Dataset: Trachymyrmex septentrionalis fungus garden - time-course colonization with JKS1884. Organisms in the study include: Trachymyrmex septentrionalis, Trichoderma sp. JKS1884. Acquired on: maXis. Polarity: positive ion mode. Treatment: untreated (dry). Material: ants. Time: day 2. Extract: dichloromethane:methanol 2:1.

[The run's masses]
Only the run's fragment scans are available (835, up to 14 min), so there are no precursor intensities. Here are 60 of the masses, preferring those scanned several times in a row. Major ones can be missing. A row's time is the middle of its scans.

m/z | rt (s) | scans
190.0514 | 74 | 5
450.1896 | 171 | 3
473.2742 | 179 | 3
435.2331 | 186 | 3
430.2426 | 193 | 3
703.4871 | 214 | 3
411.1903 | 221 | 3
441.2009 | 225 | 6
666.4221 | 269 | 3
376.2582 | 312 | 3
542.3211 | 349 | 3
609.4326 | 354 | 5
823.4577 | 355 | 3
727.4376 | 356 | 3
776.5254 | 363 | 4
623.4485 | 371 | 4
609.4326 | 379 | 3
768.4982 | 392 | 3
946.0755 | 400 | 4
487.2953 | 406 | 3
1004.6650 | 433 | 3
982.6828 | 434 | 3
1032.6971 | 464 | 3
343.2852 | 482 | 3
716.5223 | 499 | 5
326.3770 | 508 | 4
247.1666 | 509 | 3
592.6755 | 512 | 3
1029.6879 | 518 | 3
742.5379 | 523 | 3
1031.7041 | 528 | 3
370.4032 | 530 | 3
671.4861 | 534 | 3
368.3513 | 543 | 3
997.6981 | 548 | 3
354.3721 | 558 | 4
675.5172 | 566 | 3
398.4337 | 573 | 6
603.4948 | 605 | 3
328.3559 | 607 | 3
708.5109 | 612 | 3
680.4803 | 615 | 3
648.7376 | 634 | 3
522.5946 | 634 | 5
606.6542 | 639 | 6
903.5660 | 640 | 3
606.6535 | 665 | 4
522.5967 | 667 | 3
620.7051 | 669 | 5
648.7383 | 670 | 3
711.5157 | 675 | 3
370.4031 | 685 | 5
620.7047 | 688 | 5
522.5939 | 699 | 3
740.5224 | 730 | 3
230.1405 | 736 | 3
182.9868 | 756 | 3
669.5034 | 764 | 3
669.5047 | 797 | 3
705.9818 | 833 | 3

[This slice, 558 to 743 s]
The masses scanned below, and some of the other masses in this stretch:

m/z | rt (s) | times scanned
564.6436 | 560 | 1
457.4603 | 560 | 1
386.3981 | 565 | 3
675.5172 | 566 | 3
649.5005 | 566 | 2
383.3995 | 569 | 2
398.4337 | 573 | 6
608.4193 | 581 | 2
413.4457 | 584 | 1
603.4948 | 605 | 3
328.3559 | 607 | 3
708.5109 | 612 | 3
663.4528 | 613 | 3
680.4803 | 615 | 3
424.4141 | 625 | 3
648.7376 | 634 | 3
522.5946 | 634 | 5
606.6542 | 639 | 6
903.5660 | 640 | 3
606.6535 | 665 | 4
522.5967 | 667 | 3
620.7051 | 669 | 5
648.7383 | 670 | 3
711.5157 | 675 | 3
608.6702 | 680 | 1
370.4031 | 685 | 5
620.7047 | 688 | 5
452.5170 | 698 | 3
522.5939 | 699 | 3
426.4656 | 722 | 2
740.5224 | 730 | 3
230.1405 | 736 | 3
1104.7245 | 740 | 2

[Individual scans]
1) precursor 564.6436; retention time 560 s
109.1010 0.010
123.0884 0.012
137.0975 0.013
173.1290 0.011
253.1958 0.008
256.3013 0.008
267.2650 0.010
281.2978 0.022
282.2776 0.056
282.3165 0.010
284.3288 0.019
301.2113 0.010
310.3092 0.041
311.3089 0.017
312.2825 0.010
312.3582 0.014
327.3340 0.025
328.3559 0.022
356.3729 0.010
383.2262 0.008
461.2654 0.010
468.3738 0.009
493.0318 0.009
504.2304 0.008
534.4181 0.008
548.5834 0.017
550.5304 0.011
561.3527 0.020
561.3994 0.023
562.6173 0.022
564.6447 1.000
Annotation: Tentative composition C39H82N+.

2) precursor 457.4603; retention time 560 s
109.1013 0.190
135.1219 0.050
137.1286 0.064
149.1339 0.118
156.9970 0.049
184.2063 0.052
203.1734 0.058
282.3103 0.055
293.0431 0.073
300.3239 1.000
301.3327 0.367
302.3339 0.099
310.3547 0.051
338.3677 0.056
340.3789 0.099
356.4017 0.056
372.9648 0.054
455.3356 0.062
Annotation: Fragments with one fitting formula: 149.1339 C11H17+, 109.1013 C8H13+. No confident formula. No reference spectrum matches.

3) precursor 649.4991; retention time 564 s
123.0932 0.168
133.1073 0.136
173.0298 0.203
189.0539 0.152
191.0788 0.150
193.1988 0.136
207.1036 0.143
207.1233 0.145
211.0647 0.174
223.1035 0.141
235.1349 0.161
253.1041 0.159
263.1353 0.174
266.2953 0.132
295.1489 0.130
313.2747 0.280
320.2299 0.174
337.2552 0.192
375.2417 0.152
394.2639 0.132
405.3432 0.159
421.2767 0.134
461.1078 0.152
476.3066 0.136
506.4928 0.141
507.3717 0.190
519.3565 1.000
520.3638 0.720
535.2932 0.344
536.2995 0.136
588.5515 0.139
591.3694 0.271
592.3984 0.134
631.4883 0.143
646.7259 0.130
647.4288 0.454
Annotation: Tentative composition C37H70NaO7+. A better scan would help confirm this.

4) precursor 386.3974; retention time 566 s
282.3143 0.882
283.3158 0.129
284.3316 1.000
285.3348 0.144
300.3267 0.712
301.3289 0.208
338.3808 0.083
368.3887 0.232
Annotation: Likely formula C24H51NO2 ([M+H]+, ion C24H52NO2+). Confidence 0.71.
Assigned peaks:
m/z 284.3316 C19H42N+
m/z 300.3267 C19H42NO+ (C5H10O lost)
m/z 338.3808 C23H48N+ (CH4O2 lost)
m/z 368.3887 C24H50NO+ (H2O lost)

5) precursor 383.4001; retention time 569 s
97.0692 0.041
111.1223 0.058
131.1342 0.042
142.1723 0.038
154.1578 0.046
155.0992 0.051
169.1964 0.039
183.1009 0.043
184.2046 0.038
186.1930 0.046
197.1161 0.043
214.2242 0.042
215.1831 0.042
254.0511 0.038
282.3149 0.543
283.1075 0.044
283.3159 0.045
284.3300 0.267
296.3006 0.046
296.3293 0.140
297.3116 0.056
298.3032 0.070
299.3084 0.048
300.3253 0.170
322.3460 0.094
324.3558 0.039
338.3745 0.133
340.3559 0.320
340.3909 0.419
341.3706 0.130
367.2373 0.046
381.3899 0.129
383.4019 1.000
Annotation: Tentative composition C24H51N2O+. A better scan would help confirm this.

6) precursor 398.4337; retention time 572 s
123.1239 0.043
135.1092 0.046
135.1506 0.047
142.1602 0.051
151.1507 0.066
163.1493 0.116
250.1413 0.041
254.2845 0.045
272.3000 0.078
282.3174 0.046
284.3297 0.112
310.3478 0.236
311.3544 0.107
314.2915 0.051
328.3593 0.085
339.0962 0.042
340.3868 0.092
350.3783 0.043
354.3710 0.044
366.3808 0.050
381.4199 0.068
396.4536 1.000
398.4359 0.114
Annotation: Tentative composition C26H56NO+. Much of the strong signal is not assigned to this ion.

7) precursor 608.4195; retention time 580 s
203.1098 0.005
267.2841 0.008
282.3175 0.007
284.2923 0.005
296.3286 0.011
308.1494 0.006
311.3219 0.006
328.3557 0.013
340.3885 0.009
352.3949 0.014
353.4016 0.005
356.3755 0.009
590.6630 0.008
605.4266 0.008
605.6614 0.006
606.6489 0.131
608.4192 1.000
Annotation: Tentative composition C36H60NNaO3P+. This ion alone may not settle the call.

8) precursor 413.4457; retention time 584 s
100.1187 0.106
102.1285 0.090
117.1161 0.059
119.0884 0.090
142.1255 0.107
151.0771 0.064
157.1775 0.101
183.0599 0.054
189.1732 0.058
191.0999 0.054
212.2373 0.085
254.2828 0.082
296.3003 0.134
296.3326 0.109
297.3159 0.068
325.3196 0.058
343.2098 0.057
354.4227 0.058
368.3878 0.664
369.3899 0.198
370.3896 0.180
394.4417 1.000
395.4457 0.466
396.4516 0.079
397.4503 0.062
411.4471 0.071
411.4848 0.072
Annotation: Fragments with one fitting formula: 151.0771 C9H11O2+, 102.1285 C6H16N+. No confident formula. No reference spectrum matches.

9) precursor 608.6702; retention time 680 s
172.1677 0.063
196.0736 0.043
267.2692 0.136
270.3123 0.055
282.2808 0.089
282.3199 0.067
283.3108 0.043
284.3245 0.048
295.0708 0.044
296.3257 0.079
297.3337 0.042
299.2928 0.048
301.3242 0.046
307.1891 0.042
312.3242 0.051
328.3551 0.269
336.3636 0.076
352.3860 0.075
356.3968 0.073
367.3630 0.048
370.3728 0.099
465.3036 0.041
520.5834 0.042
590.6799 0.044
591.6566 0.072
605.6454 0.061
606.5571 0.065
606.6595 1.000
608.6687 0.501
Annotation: Ranked ion formulas (unconfirmed): C41H86NO+ 0.17. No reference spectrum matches.

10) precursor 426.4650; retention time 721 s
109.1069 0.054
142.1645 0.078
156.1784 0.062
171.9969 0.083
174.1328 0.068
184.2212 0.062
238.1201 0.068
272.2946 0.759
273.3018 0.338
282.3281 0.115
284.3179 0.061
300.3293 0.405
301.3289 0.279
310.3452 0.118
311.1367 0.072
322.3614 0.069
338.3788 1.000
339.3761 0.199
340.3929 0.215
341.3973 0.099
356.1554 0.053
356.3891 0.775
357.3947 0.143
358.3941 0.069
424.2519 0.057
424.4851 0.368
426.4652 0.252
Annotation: Tentative composition C28H60NO+. Confidence 0.51.
Assigned peaks:
m/z 272.2946 C17H38NO+
m/z 300.3293 C19H42NO+
m/z 338.3788 C23H48N+ (C5H12O lost)
m/z 356.3891 C23H50NO+ (C5H10 lost)
m/z 426.4652 C28H60NO+ precursor

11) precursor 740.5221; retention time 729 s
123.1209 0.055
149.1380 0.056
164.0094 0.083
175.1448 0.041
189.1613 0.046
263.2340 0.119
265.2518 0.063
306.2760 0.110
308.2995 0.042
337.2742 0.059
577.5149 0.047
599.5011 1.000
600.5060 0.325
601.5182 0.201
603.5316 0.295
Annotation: Lipid: PE 36:4 (C41H74NO8P, [M+H]+). Only the total of carbons and double bonds is known.
Assigned peaks:
m/z 337.2742 C21H37O3+
m/z 601.5182 C39H69O4+

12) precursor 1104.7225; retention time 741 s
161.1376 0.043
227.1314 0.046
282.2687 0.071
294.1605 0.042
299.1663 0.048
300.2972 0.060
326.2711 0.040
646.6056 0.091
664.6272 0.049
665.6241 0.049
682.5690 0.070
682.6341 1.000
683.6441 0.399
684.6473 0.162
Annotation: [M+H]+ of C54H106NO19P; a weak lead is MIPC-D (C24), CCCCCCCCCCCCCCCCCCCCCC(O)C(O)C(=O)NC(COP(=O)(O)OC1C(O)C(O)C(O)C(O)C1OC1OC(CO)C(O)C(O)C1O)C(O)C(O)CCCCCCCCCCCCCC or something close to it. Confidence 0.52.
Assigned peaks:
m/z 299.1663 C19H23O3+
m/z 326.2711 C19H36NO3+
m/z 664.6272 C42H82NO4+
Ranked candidates for C54H106NO19P [M+H]+:
MIPC-D (C24), CCCCCCCCCCCCCCCCCCCCCC(O)C(O)C(=O)NC(COP(=O)(O)OC1C(O)C(O)C(O)C(O)C1OC1OC(CO)C(O)C(O)C1O)C(O)C(O)CCCCCCCCCCCCCC, p=0.10
other, p=0.90

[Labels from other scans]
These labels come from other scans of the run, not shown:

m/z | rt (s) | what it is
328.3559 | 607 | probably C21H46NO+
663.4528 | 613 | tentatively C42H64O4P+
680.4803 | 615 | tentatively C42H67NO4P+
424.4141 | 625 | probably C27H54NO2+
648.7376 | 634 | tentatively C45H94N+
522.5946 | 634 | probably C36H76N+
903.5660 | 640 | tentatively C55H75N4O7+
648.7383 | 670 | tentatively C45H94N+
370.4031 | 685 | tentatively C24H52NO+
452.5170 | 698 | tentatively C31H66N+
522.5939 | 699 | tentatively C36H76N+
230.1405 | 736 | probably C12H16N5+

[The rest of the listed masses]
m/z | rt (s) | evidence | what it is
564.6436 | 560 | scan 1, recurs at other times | tentatively C39H82N+ (perhaps background, or a peak's tail)
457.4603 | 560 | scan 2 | unlabelled
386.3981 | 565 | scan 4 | probably C24H51NO2 [M+H]+
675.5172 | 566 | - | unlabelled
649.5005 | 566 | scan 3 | tentatively C37H70NaO7+
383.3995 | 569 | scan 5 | tentatively C24H51N2O+
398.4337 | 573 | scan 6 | tentatively C26H56NO+ (the spectrum may be mixed)
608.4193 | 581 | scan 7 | tentatively C36H60NNaO3P+
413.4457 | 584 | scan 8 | unlabelled
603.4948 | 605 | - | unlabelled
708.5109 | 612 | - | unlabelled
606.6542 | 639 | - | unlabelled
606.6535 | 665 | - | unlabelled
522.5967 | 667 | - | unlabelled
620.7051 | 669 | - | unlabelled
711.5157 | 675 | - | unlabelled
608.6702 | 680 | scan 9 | unlabelled
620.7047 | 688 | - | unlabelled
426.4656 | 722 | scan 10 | tentatively C28H60NO+
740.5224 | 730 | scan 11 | PE 36:4, C41H74NO8P [M+H]+
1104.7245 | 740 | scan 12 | tentatively MIPC-D (C24) or an isomer, C54H106NO19P [M+H]+